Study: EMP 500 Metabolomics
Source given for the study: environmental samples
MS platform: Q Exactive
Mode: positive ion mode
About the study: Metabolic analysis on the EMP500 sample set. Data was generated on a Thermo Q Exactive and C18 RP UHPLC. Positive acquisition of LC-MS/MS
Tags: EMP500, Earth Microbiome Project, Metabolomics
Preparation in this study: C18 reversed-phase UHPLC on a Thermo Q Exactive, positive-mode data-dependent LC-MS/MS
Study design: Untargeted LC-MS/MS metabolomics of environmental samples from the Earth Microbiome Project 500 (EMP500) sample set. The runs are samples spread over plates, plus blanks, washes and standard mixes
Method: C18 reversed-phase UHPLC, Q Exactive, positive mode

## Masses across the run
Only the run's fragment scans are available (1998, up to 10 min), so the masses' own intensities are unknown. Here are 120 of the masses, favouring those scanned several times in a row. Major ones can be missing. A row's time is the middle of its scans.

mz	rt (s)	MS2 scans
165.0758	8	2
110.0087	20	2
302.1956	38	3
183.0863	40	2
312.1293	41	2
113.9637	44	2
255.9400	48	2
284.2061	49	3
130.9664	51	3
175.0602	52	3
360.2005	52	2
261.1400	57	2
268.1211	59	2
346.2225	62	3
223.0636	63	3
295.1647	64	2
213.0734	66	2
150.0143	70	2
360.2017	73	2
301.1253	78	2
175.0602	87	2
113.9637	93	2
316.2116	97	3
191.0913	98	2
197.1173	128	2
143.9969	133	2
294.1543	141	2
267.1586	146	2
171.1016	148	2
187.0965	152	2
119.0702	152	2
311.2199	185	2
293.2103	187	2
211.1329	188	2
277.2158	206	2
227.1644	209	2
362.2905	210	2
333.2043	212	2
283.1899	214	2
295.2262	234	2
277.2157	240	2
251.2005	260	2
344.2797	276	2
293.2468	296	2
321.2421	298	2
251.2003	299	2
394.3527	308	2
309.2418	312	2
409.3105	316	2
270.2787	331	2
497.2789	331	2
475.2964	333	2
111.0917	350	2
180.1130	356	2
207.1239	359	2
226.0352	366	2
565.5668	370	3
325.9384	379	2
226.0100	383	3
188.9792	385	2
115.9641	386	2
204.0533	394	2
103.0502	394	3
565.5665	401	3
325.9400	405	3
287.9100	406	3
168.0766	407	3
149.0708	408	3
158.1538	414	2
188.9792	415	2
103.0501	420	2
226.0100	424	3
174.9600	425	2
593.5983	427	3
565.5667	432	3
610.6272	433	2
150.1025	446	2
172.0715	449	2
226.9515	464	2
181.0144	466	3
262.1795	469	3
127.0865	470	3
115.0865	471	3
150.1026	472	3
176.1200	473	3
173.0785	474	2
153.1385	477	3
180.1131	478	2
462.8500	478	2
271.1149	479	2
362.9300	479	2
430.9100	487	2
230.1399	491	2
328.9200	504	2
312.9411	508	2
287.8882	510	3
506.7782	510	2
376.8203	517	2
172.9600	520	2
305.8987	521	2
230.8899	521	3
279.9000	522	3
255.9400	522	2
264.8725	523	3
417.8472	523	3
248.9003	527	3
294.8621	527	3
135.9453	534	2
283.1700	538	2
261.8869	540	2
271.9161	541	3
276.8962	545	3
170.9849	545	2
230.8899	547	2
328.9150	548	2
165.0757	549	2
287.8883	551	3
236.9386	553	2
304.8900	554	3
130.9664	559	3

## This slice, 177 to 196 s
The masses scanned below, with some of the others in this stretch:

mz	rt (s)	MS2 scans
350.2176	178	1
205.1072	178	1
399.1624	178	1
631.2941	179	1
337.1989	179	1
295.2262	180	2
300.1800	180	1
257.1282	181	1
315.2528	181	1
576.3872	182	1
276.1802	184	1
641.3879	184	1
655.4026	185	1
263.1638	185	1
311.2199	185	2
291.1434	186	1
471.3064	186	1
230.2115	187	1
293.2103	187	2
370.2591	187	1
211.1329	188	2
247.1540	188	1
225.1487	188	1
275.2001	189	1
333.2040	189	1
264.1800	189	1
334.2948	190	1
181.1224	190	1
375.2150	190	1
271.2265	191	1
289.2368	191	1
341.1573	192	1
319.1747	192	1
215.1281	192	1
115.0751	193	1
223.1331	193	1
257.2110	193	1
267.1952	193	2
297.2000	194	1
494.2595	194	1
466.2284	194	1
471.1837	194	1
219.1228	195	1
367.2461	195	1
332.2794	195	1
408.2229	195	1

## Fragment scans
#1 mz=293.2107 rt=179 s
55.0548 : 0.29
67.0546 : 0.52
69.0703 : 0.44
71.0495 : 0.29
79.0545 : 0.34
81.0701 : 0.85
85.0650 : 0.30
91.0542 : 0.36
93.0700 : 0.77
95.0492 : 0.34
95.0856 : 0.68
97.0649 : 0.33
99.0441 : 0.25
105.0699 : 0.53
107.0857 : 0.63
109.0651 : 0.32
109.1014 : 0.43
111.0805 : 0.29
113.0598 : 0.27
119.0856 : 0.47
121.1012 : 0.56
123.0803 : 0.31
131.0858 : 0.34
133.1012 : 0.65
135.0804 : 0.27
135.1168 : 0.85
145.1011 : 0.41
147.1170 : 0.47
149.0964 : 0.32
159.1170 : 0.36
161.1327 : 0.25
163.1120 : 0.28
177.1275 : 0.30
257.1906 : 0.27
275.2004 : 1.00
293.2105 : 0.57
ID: The ion is C18H29O3+. Class: Fatty Acyls.
Fragment ions: m/z 55.0548 C4H7+; m/z 67.0546 C5H7+; m/z 69.0703 C5H9+; m/z 71.0495 C4H7O+; m/z 79.0545 C6H7+; m/z 81.0701 C6H9+; m/z 85.0650 C5H9O+; m/z 91.0542 C7H7+; m/z 93.0700 C7H9+; m/z 95.0492 C6H7O+ (loss of C12H22O2); m/z 95.0856 C7H11+ (loss of C11H18O3); m/z 97.0649 C6H9O+ (loss of C12H20O2); m/z 99.0441 C5H7O2+ (loss of C13H22O); m/z 105.0699 C8H9+ (loss of C10H20O3); m/z 107.0857 C8H11+ (loss of C10H18O3); m/z 109.0651 C7H9O+ (loss of C11H20O2); m/z 109.1014 C8H13+ (loss of C10H16O3); m/z 111.0805 C7H11O+ (loss of C11H18O2); m/z 113.0598 C6H9O2+ (loss of C12H20O); m/z 119.0856 C9H11+ (loss of C9H18O3); m/z 121.1012 C9H13+ (loss of C9H16O3); m/z 123.0803 C8H11O+ (loss of C10H18O2); m/z 131.0858 C10H11+ (loss of C8H18O3); m/z 133.1012 C10H13+ (loss of C8H16O3); m/z 135.0804 C9H11O+ (loss of C9H18O2); m/z 135.1168 C10H15+ (loss of C8H14O3); m/z 145.1011 C11H13+ (loss of C7H16O3); m/z 147.1170 C11H15+ (loss of C7H14O3); m/z 149.0964 C10H13O+ (loss of C8H16O2); m/z 159.1170 C12H15+ (loss of C6H14O3); m/z 161.1327 C12H17+ (loss of C6H12O3); m/z 163.1120 C11H15O+ (loss of C7H14O2); m/z 177.1275 C12H17O+ (loss of C6H12O2); m/z 257.1906 C18H25O+ (loss of 2 H2O); m/z 275.2004 C18H27O2+ (loss of H2O); m/z 293.2105 C18H29O3+ (precursor)

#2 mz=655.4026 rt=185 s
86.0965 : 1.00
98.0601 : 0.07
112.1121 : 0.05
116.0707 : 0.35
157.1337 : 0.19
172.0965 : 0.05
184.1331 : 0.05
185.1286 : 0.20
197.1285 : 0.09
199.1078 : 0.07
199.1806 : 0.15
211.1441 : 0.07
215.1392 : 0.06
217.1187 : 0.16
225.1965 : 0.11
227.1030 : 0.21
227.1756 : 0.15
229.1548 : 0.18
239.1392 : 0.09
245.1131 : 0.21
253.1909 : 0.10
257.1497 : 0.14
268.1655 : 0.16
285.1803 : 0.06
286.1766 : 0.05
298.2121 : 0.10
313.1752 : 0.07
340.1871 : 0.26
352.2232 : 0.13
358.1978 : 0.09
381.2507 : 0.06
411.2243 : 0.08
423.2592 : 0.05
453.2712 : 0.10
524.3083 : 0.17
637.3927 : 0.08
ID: Low-mass fragments fit 116.0707 C5H10NO2+, 86.0965 C5H12N+. Often a marker: 86.0965 (leucine or isoleucine immonium); isomers are possible. No formula scored well. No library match.

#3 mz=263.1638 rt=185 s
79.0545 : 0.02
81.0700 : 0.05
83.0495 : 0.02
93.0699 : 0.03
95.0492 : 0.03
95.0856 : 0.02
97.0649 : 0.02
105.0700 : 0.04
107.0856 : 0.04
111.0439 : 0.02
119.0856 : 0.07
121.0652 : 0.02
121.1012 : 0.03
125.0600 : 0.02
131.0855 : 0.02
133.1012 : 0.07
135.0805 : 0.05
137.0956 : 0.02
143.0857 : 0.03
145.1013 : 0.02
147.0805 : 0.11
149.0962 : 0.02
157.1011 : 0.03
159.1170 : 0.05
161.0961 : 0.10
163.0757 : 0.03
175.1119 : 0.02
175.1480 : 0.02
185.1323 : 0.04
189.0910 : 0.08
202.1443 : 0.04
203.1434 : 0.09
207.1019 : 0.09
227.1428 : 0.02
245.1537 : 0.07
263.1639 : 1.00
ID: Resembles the [M+H-H2O]+ spectrum of artemisinin (CC1CCC2C(C)C(=O)OC3OC4(C)CCC1C32OO4, m/z 265.1434); the precursor differs by +CH2 -O. (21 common, 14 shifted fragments) That gives C16H23O3+. Treat the relationship as a lead only.
Fragment ions: m/z 79.0545 C6H7+ (loss of C10H16O3); m/z 81.0700 C6H9+ (loss of C10H14O3); m/z 93.0699 C7H9+ (loss of C9H14O3); m/z 95.0492 C6H7O+ (loss of C10H16O2); m/z 95.0856 C7H11+ (loss of C9H12O3); m/z 97.0649 C6H9O+ (loss of C10H14O2); m/z 105.0700 C8H9+ (loss of C8H14O3); m/z 107.0856 C8H11+ (loss of C8H12O3); m/z 119.0856 C9H11+ (loss of C7H12O3); m/z 121.0652 C8H9O+ (loss of C8H14O2); m/z 121.1012 C9H13+ (loss of C7H10O3); m/z 131.0855 C10H11+ (loss of C6H12O3); m/z 133.1012 C10H13+ (loss of C6H10O3); m/z 135.0805 C9H11O+ (loss of C7H12O2); m/z 143.0857 C11H11+ (loss of C5H12O3); m/z 145.1013 C11H13+ (loss of C5H10O3); m/z 147.0805 C10H11O+ (loss of C6H12O2); m/z 149.0962 C10H13O+ (loss of C6H10O2); m/z 157.1011 C12H13+ (loss of C4H10O3); m/z 159.1170 C12H15+ (loss of C4H8O3); m/z 161.0961 C11H13O+ (loss of C5H10O2); m/z 175.1119 C12H15O+ (loss of C4H8O2); m/z 175.1480 C13H19+ (loss of C3H4O3); m/z 185.1323 C14H17+ (loss of C2H6O3); m/z 189.0910 C12H13O2+ (loss of C4H10O); m/z 203.1434 C14H19O+ (loss of C2H4O2); m/z 207.1019 C12H15O3+ (loss of C4H8); m/z 227.1428 C16H19O+ (loss of 2 H2O); m/z 245.1537 C16H21O2+ (loss of H2O); m/z 263.1639 C16H23O3+ (precursor)

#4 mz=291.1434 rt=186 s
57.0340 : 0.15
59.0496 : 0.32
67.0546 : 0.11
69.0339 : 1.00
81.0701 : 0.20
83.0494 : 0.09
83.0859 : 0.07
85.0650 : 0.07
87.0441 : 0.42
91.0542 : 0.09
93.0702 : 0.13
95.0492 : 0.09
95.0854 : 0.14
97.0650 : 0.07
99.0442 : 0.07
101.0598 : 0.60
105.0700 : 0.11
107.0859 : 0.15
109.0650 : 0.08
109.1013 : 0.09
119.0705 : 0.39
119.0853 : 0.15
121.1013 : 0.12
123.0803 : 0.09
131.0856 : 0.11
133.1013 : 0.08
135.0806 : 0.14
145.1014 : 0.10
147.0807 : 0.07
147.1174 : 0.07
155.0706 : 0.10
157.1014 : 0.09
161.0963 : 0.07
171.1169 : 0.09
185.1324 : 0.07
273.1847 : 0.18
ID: Likely formula C13H22O7 ([M+H]+, ion C13H23O7+).
Fragment ions: m/z 57.0340 C3H5O+; m/z 59.0496 C3H7O+; m/z 67.0546 C5H7+; m/z 69.0339 C4H5O+; m/z 81.0701 C6H9+; m/z 83.0494 C5H7O+; m/z 83.0859 C6H11+; m/z 85.0650 C5H9O+; m/z 87.0441 C4H7O2+; m/z 91.0542 C7H7+; m/z 93.0702 C7H9+ (loss of C6H14O7); m/z 95.0492 C6H7O+ (loss of C7H16O6); m/z 95.0854 C7H11+ (loss of C6H12O7); m/z 97.0650 C6H9O+ (loss of C7H14O6); m/z 99.0442 C5H7O2+ (loss of C8H16O5); m/z 101.0598 C5H9O2+ (loss of C8H14O5); m/z 105.0700 C8H9+; m/z 107.0859 C8H11+ (loss of C5H12O7); m/z 109.0650 C7H9O+ (loss of C6H14O6); m/z 109.1013 C8H13+ (loss of C5H10O7); m/z 119.0705 C5H11O3+ (loss of C8H12O4); m/z 119.0853 C9H11+; m/z 121.1013 C9H13+ (loss of C4H10O7); m/z 123.0803 C8H11O+ (loss of C5H12O6); m/z 131.0856 C10H11+; m/z 133.1013 C10H13+; m/z 135.0806 C9H11O+; m/z 145.1014 C11H13+; m/z 147.0807 C10H11O+; m/z 147.1174 C11H15+; m/z 155.0706 C8H11O3+ (loss of C5H12O4); m/z 157.1014 C12H13+; m/z 161.0963 C11H13O+
Chance of each structure for C13H22O7 [M+H]+: COC(=O)CC(C)OC(=O)CC(C)OC(=O)CC(C)O 0.19; 3-[3-(4-hydroxybutanoyloxy)pentanoyloxy]butanoic acid, CCC(CC(=O)OC(C)CC(=O)O)OC(=O)CCCO 0.04; other 0.77

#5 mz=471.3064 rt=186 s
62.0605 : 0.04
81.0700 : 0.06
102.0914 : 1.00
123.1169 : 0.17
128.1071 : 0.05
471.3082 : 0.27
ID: Best ion formula, uncertain: C24H43N2O7+.
Fragment ions: m/z 62.0605 C2H8NO+; m/z 81.0700 C6H9+; m/z 102.0914 C5H12NO+; m/z 123.1169 C9H15+; m/z 128.1071 C7H14NO+; m/z 471.3082 C24H43N2O7+ (precursor)

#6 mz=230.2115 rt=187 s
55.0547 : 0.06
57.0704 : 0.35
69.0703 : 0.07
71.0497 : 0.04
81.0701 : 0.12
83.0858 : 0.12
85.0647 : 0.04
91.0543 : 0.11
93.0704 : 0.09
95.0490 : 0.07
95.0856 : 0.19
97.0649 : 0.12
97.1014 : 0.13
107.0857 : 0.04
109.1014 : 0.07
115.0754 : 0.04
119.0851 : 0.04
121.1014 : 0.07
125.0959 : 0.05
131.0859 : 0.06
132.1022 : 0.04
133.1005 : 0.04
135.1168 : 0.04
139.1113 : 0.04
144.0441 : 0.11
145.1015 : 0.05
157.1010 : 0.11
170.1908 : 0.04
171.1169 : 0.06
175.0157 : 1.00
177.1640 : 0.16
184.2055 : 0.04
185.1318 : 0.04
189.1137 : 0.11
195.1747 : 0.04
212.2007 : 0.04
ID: The ion is C13H28NO2+.

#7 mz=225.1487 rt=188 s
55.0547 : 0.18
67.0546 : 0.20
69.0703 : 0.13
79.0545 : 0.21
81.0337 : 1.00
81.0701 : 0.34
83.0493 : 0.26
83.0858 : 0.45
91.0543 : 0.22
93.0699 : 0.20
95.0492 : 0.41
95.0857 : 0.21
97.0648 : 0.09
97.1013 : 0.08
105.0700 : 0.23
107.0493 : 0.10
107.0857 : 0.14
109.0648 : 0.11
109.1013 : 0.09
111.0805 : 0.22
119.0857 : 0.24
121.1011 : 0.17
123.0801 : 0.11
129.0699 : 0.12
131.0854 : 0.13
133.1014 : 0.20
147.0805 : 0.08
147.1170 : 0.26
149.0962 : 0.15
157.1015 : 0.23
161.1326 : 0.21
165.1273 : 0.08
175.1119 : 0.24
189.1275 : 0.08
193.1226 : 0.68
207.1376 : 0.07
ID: Level 3: related to FA 18:4;O, with -C5H8 (-68.0626 Da). 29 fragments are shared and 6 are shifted. So [M+H]+ of C13H20O3. Treat the relationship as a lead only.
Fragment ions: m/z 55.0547 C4H7+ (loss of C9H14O3); m/z 67.0546 C5H7+ (loss of C8H14O3); m/z 69.0703 C5H9+ (loss of C8H12O3); m/z 79.0545 C6H7+ (loss of C7H14O3); m/z 81.0337 C5H5O+ (loss of C8H16O2); m/z 81.0701 C6H9+ (loss of C7H12O3); m/z 83.0493 C5H7O+ (loss of C8H14O2); m/z 83.0858 C6H11+ (loss of C7H10O3); m/z 91.0543 C7H7+ (loss of C6H14O3); m/z 93.0699 C7H9+ (loss of C6H12O3); m/z 95.0492 C6H7O+ (loss of C7H14O2); m/z 95.0857 C7H11+ (loss of C6H10O3); m/z 97.0648 C6H9O+ (loss of C7H12O2); m/z 97.1013 C7H13+ (loss of C6H8O3); m/z 105.0700 C8H9+ (loss of C5H12O3); m/z 107.0493 C7H7O+ (loss of C6H14O2); m/z 107.0857 C8H11+ (loss of C5H10O3); m/z 109.0648 C7H9O+ (loss of C6H12O2); m/z 109.1013 C8H13+ (loss of C5H8O3); m/z 111.0805 C7H11O+ (loss of C6H10O2); m/z 119.0857 C9H11+ (loss of C4H10O3); m/z 121.1011 C9H13+ (loss of C4H8O3); m/z 123.0801 C8H11O+ (loss of C5H10O2); m/z 131.0854 C10H11+; m/z 133.1014 C10H13+ (loss of C3H8O3); m/z 147.1170 C11H15+ (loss of C2H6O3); m/z 149.0962 C10H13O+ (loss of C3H8O2); m/z 161.1326 C12H17+ (loss of CH2O2 + H2O); m/z 189.1275 C13H17O+ (loss of 2 H2O); m/z 207.1376 C13H19O2+ (loss of H2O)

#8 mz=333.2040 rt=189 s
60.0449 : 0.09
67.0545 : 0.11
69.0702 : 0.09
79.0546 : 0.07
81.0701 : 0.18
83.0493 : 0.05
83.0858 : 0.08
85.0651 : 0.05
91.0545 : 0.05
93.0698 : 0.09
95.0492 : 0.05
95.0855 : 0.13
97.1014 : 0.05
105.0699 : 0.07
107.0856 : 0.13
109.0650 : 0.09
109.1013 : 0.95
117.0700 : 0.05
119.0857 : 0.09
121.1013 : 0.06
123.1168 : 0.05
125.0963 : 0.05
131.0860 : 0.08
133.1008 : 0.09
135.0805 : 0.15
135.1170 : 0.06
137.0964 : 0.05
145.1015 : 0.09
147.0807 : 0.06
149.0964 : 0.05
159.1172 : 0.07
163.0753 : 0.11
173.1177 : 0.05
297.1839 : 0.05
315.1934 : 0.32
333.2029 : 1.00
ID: The ion is C18H30NaO4+. Class: Fatty Acyls. This ion alone may not settle the call.
Fragment ions: m/z 67.0545 C5H7+; m/z 69.0702 C5H9+; m/z 79.0546 C6H7+; m/z 81.0701 C6H9+; m/z 83.0493 C5H7O+; m/z 83.0858 C6H11+; m/z 85.0651 C5H9O+; m/z 91.0545 C7H7+; m/z 93.0698 C7H9+; m/z 95.0492 C6H7O+; m/z 95.0855 C7H11+; m/z 97.1014 C7H13+; m/z 105.0699 C8H9+; m/z 107.0856 C8H11+; m/z 109.0650 C7H9O+; m/z 109.1013 C8H13+; m/z 117.0700 C9H9+; m/z 119.0857 C9H11+; m/z 121.1013 C9H13+; m/z 123.1168 C9H15+; m/z 125.0963 C8H13O+; m/z 131.0860 C10H11+; m/z 133.1008 C10H13+; m/z 135.0805 C9H11O+ (loss of C9H19NaO3); m/z 135.1170 C10H15+ (loss of C8H15NaO4); m/z 137.0964 C9H13O+ (loss of C9H17NaO3); m/z 145.1015 C11H13+; m/z 147.0807 C10H11O+; m/z 149.0964 C10H13O+ (loss of C8H17NaO3); m/z 159.1172 C12H15+; m/z 163.0753 C10H11O2+; m/z 173.1177 C9H17O3+ (loss of C9H13NaO); m/z 315.1934 C18H28NaO3+ (loss of H2O); m/z 333.2029 C18H30NaO4+ (precursor)

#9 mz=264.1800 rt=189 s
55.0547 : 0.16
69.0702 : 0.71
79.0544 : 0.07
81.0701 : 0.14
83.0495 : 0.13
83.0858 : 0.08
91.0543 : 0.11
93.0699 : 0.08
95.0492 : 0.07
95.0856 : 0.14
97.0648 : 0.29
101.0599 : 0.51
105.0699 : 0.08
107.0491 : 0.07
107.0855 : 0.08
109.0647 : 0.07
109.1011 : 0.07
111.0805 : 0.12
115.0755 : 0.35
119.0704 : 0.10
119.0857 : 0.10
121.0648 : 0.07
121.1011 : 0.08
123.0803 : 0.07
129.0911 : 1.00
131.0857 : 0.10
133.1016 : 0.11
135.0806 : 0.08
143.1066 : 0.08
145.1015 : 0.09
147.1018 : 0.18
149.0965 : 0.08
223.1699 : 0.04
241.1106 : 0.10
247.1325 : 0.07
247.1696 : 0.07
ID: Likely formula C12H22O5 ([M+NH4]+, ion C12H26NO5+).
Fragment ions: m/z 55.0547 C4H7+; m/z 69.0702 C5H9+ (loss of C7H17NO5); m/z 79.0544 C6H7+; m/z 81.0701 C6H9+; m/z 83.0495 C5H7O+; m/z 83.0858 C6H11+ (loss of C6H15NO5); m/z 91.0543 C7H7+; m/z 93.0699 C7H9+; m/z 95.0492 C6H7O+; m/z 95.0856 C7H11+; m/z 97.0648 C6H9O+; m/z 101.0599 C5H9O2+ (loss of C7H17NO3); m/z 105.0699 C8H9+; m/z 107.0491 C7H7O+; m/z 107.0855 C8H11+; m/z 109.0647 C7H9O+; m/z 109.1011 C8H13+; m/z 111.0805 C7H11O+; m/z 115.0755 C6H11O2+ (loss of C6H15NO3); m/z 119.0704 C5H11O3+ (loss of C7H15NO2); m/z 119.0857 C9H11+; m/z 121.0648 C8H9O+; m/z 121.1011 C9H13+; m/z 123.0803 C8H11O+; m/z 129.0911 C7H13O2+ (loss of C5H13NO3); m/z 131.0857 C10H11+; m/z 133.1016 C10H13+; m/z 135.0806 C9H11O+; m/z 143.1066 C8H15O2+ (loss of C4H11NO3); m/z 145.1015 C11H13+; m/z 147.1018 C7H15O3+ (loss of C5H11NO2); m/z 149.0965 C10H13O+

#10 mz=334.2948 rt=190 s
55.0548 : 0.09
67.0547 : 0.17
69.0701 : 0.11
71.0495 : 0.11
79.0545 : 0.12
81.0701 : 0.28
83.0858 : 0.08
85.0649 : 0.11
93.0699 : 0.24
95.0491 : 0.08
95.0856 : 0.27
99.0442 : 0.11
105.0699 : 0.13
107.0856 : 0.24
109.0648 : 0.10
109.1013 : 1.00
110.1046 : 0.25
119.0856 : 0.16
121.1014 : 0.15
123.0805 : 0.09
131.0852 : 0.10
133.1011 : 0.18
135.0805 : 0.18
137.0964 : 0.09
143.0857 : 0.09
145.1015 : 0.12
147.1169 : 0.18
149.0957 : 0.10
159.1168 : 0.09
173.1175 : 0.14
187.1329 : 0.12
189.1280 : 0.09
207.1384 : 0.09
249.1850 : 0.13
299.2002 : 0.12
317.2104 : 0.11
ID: The ion is C18H40NO4+. This ion alone may not settle the call.
Fragment ions: m/z 55.0548 C4H7+; m/z 67.0547 C5H7+; m/z 69.0701 C5H9+; m/z 71.0495 C4H7O+; m/z 79.0545 C6H7+; m/z 81.0701 C6H9+; m/z 83.0858 C6H11+; m/z 85.0649 C5H9O+; m/z 93.0699 C7H9+; m/z 95.0491 C6H7O+; m/z 95.0856 C7H11+; m/z 99.0442 C5H7O2+; m/z 105.0699 C8H9+; m/z 107.0856 C8H11+; m/z 109.0648 C7H9O+; m/z 109.1013 C8H13+; m/z 119.0856 C9H11+; m/z 121.1014 C9H13+; m/z 123.0805 C8H11O+; m/z 131.0852 C10H11+; m/z 133.1011 C10H13+; m/z 135.0805 C9H11O+; m/z 137.0964 C9H13O+; m/z 145.1015 C11H13+; m/z 147.1169 C11H15+; m/z 149.0957 C10H13O+; m/z 159.1168 C12H15+; m/z 173.1175 C9H17O3+

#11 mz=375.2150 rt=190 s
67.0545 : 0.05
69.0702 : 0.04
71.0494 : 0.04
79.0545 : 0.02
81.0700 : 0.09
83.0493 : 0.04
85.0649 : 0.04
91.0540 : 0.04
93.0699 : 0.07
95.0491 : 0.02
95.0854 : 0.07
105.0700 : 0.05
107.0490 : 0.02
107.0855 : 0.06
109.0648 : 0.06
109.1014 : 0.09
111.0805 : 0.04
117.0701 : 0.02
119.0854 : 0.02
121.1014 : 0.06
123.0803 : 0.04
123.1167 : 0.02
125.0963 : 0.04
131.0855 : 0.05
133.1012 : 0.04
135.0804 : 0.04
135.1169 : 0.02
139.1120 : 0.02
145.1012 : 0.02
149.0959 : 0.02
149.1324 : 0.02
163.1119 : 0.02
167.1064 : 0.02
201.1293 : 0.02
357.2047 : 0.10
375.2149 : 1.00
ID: The ion is C22H31O5+. A better scan would help confirm this.
Fragment ions: m/z 67.0545 C5H7+; m/z 69.0702 C5H9+; m/z 71.0494 C4H7O+; m/z 79.0545 C6H7+; m/z 81.0700 C6H9+; m/z 83.0493 C5H7O+; m/z 85.0649 C5H9O+; m/z 91.0540 C7H7+; m/z 93.0699 C7H9+; m/z 95.0491 C6H7O+; m/z 95.0854 C7H11+; m/z 105.0700 C8H9+; m/z 107.0490 C7H7O+; m/z 107.0855 C8H11+; m/z 109.0648 C7H9O+; m/z 109.1014 C8H13+; m/z 111.0805 C7H11O+; m/z 117.0701 C9H9+; m/z 119.0854 C9H11+; m/z 121.1014 C9H13+; m/z 123.0803 C8H11O+; m/z 123.1167 C9H15+; m/z 125.0963 C8H13O+; m/z 131.0855 C10H11+; m/z 133.1012 C10H13+; m/z 135.0804 C9H11O+; m/z 135.1169 C10H15+; m/z 139.1120 C9H15O+; m/z 145.1012 C11H13+; m/z 149.0959 C10H13O+; m/z 149.1324 C11H17+; m/z 163.1119 C11H15O+; m/z 167.1064 C10H15O2+; m/z 357.2047 C22H29O4+ (loss of H2O); m/z 375.2149 C22H31O5+ (precursor)

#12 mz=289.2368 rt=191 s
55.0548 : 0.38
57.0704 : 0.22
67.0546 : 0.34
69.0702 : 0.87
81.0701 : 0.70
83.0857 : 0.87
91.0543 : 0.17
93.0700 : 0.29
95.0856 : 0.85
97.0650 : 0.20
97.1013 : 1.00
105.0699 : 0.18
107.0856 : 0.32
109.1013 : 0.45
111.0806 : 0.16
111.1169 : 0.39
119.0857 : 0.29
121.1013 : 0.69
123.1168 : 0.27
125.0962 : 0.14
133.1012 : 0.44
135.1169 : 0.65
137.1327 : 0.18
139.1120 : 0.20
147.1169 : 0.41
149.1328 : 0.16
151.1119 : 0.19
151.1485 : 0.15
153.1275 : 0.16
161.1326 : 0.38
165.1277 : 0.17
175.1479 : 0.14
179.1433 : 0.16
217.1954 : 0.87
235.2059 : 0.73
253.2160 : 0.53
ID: Likely formula C16H32O4 ([M+H]+, ion C16H33O4+). Class: Fatty Acyls.
Fragment ions: m/z 55.0548 C4H7+; m/z 57.0704 C4H9+; m/z 67.0546 C5H7+; m/z 69.0702 C5H9+; m/z 81.0701 C6H9+; m/z 83.0857 C6H11+; m/z 91.0543 C7H7+; m/z 93.0700 C7H9+; m/z 95.0856 C7H11+; m/z 97.0650 C6H9O+; m/z 97.1013 C7H13+ (loss of C9H20O4); m/z 105.0699 C8H9+; m/z 107.0856 C8H11+; m/z 109.1013 C8H13+; m/z 111.0806 C7H11O+; m/z 111.1169 C8H15+ (loss of C8H18O4); m/z 119.0857 C9H11+; m/z 121.1013 C9H13+; m/z 123.1168 C9H15+; m/z 125.0962 C8H13O+; m/z 133.1012 C10H13+; m/z 135.1169 C10H15+; m/z 137.1327 C10H17+; m/z 139.1120 C9H15O+; m/z 147.1169 C11H15+; m/z 149.1328 C11H17+; m/z 151.1119 C10H15O+; m/z 151.1485 C11H19+; m/z 153.1275 C10H17O+; m/z 175.1479 C13H19+; m/z 217.1954 C16H25+; m/z 235.2059 C16H27O+ (loss of 3 H2O); m/z 253.2160 C16H29O2+ (loss of 2 H2O)
Chance of each structure for C16H32O4 [M+H]+: 10,16-dihydroxyhexadecanoic acid, O=C(O)CCCCCCCCC(O)CCCCCCO 0.13; 9,16-dihydroxy-palmitic acid, O=C(O)CCCCCCCC(O)CCCCCCCO 0.05; 11,16-dihydroxyhexadecanoic acid, O=C(O)CCCCCCCCCC(O)CCCCCO 0.03; other 0.79

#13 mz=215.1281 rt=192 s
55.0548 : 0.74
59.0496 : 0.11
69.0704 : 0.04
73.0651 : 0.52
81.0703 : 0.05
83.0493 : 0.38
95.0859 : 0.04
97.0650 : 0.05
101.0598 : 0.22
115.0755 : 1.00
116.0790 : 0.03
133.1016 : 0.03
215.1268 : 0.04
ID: Best ion formula, uncertain: C11H19O4+.
Fragment ions: m/z 55.0548 C4H7+ (loss of C7H12O4); m/z 59.0496 C3H7O+ (loss of C8H12O3); m/z 69.0704 C5H9+ (loss of C6H10O4); m/z 73.0651 C4H9O+ (loss of C7H10O3); m/z 81.0703 C6H9+ (loss of C5H10O4); m/z 83.0493 C5H7O+ (loss of C6H12O3); m/z 97.0650 C6H9O+ (loss of C5H10O3); m/z 101.0598 C5H9O2+ (loss of C6H10O2); m/z 115.0755 C6H11O2+ (loss of C5H8O2); m/z 215.1268 C11H19O4+ (precursor)

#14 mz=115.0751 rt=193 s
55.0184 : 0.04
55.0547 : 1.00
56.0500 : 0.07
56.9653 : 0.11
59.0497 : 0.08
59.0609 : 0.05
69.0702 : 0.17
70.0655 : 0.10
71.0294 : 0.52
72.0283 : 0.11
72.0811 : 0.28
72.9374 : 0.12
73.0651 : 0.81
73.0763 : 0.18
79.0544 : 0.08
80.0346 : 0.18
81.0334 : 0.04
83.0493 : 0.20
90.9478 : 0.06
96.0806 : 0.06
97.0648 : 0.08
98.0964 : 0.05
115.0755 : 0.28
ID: Mass differences fit CH4O to 83.0493, C2H2O to 73.0651, CH2O2 to 69.0702, C2H4O2 to 55.0547. Low-mass fragments fit 83.0493 C5H7O+, 73.0763 C3H9N2+, 73.0651 C4H9O+, 70.0655 C4H8N+, 69.0702 C5H9+, 59.0609 C2H7N2+, 59.0497 C3H7O+, 56.0500 C3H6N+, 55.0547 C4H7+. No formula scored well. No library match.

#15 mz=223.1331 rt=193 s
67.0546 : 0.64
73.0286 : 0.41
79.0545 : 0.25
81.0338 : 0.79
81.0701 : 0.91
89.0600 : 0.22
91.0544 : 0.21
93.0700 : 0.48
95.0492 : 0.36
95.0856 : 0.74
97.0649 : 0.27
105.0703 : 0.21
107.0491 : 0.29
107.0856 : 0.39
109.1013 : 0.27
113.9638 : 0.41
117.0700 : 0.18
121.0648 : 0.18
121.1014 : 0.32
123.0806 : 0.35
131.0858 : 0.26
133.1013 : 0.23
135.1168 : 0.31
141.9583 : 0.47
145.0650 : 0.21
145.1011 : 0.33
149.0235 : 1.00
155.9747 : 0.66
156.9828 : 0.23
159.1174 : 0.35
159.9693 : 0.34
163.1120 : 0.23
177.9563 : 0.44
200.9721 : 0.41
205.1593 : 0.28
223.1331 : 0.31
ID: The ion is C13H19O3+.
Fragment ions: m/z 67.0546 C5H7+ (loss of C8H12O3); m/z 73.0286 C3H5O2+ (loss of C10H14O); m/z 79.0545 C6H7+ (loss of C7H12O3); m/z 81.0338 C5H5O+ (loss of C8H14O2); m/z 81.0701 C6H9+ (loss of C7H10O3); m/z 91.0544 C7H7+ (loss of C6H12O3); m/z 93.0700 C7H9+ (loss of C6H10O3); m/z 95.0492 C6H7O+ (loss of C7H12O2); m/z 95.0856 C7H11+ (loss of C6H8O3); m/z 97.0649 C6H9O+ (loss of C7H10O2); m/z 105.0703 C8H9+ (loss of C5H10O3); m/z 107.0491 C7H7O+ (loss of C6H12O2); m/z 107.0856 C8H11+ (loss of C5H8O3); m/z 109.1013 C8H13+ (loss of C5H6O3); m/z 117.0700 C9H9+ (loss of C4H10O3); m/z 121.0648 C8H9O+ (loss of C5H10O2); m/z 121.1014 C9H13+ (loss of C4H6O3); m/z 123.0806 C8H11O+ (loss of C5H8O2); m/z 131.0858 C10H11+ (loss of C3H8O3); m/z 133.1013 C10H13+ (loss of C3H6O3); m/z 135.1168 C10H15+ (loss of C3H4O3); m/z 145.0650 C10H9O+; m/z 145.1011 C11H13+ (loss of C2H6O3); m/z 159.1174 C12H15+ (loss of CH2O2 + H2O); m/z 163.1120 C11H15O+ (loss of C2H4O2); m/z 223.1331 C13H19O3+ (precursor)

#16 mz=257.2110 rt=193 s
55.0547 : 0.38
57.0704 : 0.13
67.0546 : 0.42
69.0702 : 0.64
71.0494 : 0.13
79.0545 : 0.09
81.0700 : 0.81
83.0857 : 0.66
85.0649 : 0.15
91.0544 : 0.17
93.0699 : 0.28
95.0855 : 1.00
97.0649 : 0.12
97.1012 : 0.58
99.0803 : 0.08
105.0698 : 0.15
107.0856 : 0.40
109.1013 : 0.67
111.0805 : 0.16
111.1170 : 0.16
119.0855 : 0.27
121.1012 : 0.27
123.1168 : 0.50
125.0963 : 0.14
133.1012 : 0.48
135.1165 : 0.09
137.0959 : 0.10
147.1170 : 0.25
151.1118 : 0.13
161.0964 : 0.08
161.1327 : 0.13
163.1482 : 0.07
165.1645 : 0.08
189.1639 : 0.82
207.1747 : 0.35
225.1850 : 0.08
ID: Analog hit: FA 16:1 | [M+H]+ | delta +1.9793 | +O -CH2. (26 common, 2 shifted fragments) That gives C15H28O3 ([M+H]+). The scaffold is a hypothesis.
Fragment ions: m/z 55.0547 C4H7+; m/z 57.0704 C4H9+; m/z 67.0546 C5H7+ (loss of C10H22O3); m/z 69.0702 C5H9+ (loss of C10H20O3); m/z 71.0494 C4H7O+ (loss of C11H22O2); m/z 79.0545 C6H7+; m/z 81.0700 C6H9+ (loss of C9H20O3); m/z 83.0857 C6H11+ (loss of C9H18O3); m/z 85.0649 C5H9O+ (loss of C10H20O2); m/z 91.0544 C7H7+; m/z 93.0699 C7H9+; m/z 95.0855 C7H11+ (loss of C8H18O3); m/z 97.0649 C6H9O+ (loss of C9H20O2); m/z 97.1012 C7H13+ (loss of C8H16O3); m/z 99.0803 C6H11O+ (loss of C9H18O2); m/z 107.0856 C8H11+; m/z 109.1013 C8H13+ (loss of C7H16O3); m/z 111.0805 C7H11O+ (loss of C8H18O2); m/z 111.1170 C8H15+ (loss of C7H14O3); m/z 121.1012 C9H13+; m/z 123.1168 C9H15+ (loss of C6H14O3); m/z 125.0963 C8H13O+ (loss of C7H16O2); m/z 135.1165 C10H15+; m/z 137.0959 C9H13O+; m/z 163.1482 C12H19+

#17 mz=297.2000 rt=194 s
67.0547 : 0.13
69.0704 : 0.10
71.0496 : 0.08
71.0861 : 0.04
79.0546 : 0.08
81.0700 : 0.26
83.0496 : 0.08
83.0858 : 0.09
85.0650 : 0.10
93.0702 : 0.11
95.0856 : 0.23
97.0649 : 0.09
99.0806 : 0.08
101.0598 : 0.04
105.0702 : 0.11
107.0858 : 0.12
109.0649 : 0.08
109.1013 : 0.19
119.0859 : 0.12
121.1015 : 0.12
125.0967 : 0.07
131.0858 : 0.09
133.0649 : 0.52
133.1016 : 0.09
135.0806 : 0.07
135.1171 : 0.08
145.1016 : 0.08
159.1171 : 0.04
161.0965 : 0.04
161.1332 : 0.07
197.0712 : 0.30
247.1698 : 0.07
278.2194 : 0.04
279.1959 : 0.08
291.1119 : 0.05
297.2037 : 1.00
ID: Low-mass fragments fit 161.1332 C12H17+, 135.1171 C10H15+, 135.0806 C9H11O+, 133.1016 C10H13+, 125.0967 C8H13O+, 121.1015 C9H13+, 119.0859 C9H11+, 109.1013 C8H13+, 107.0858 C8H11+, 105.0702 C8H9+, 99.0806 C6H11O+, 97.0649 C6H9O+, 95.0856 C7H11+, 93.0702 C7H9+, 85.0650 C5H9O+, 83.0858 C6H11+, 83.0496 C5H7O+, 81.0700 C6H9+, 79.0546 C6H7+, 71.0861 C5H11+, 71.0496 C4H7O+, 69.0704 C5H9+, 67.0547 C5H7+. No formula scored well. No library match.

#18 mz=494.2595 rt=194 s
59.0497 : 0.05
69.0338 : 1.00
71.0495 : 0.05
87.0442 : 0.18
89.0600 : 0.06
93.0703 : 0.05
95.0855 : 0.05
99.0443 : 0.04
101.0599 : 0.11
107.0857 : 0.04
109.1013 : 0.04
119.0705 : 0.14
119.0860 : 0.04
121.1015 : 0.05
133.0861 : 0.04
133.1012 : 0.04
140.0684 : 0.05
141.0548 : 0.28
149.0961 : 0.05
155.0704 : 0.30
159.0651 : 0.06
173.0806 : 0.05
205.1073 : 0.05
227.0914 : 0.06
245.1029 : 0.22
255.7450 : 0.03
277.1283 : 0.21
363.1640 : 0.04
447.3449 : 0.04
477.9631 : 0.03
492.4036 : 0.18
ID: Best ion formula, uncertain: C22H40NO11+.
Fragment ions: m/z 59.0497 C3H7O+; m/z 69.0338 C4H5O+; m/z 71.0495 C4H7O+; m/z 87.0442 C4H7O2+; m/z 89.0600 C4H9O2+; m/z 93.0703 C7H9+; m/z 95.0855 C7H11+; m/z 101.0599 C5H9O2+; m/z 107.0857 C8H11+; m/z 119.0705 C5H11O3+; m/z 121.1015 C9H13+; m/z 141.0548 C7H9O3+; m/z 149.0961 C10H13O+; m/z 155.0704 C8H11O3+; m/z 159.0651 C7H11O4+; m/z 173.0806 C8H13O4+; m/z 205.1073 C9H17O5+; m/z 227.0914 C11H15O5+; m/z 245.1029 C11H17O6+; m/z 277.1283 C12H21O7+

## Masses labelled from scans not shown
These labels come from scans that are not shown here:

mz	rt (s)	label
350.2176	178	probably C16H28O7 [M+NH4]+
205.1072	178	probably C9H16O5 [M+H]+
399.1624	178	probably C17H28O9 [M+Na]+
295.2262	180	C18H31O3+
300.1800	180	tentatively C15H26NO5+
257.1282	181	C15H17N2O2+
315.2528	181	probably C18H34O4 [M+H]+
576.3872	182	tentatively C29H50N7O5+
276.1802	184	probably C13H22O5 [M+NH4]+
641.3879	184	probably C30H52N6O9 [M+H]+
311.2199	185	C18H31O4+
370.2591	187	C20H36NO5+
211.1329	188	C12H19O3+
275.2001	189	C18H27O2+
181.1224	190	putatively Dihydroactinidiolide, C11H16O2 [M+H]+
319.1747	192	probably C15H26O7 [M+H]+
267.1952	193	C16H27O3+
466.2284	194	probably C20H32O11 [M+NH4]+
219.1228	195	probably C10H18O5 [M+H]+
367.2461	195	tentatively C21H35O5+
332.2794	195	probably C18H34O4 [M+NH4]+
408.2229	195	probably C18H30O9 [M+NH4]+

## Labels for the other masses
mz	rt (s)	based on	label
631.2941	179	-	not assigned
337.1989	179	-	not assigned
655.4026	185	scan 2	not assigned
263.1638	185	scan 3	C16H23O3+
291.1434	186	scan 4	probably C13H22O7 [M+H]+
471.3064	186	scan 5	tentatively C24H43N2O7+
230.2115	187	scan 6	probably C13H28NO2+
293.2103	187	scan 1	C18H29O3+
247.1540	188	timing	probably [M+H]+ of the molecule that gives 264.1800 (C12H22O5)
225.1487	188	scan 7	probably C13H20O3 [M+H]+
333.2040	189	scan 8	probably C18H30NaO4+
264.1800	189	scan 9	probably C12H22O5 [M+NH4]+
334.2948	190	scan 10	probably C18H40NO4+
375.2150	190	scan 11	probably C22H31O5+
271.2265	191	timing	probably [M+H-H2O]+ of the molecule that gives 289.2368 (C16H32O4)
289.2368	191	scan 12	probably C16H32O4 [M+H]+
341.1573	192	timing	probably [M+Na]+ of the molecule that gives 319.1747 (C15H26O7)
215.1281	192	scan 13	tentatively C11H19O4+
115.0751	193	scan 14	not assigned
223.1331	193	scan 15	C13H19O3+
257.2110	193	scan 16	probably C15H28O3 [M+H]+
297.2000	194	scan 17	not assigned
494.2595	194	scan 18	tentatively C22H40NO11+
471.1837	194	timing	probably [M+Na]+ of the molecule that gives 466.2284 (C20H32O11)

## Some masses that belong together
- At 189 s, 2 masses probably come from one molecule, C12H22O5: 264.1800 [M+NH4]+ and 247.1540 [M+H]+.
- At 191 s, 2 masses probably come from one molecule, C16H32O4: 289.2368 [M+H]+ and 271.2265 [M+H-H2O]+.
- At 192 s, 2 masses probably come from one molecule, C15H26O7: 319.1747 [M+H]+ and 341.1573 [M+Na]+.
- At 194 s, 2 masses probably come from one molecule, C20H32O11: 466.2284 [M+NH4]+ and 471.1837 [M+Na]+.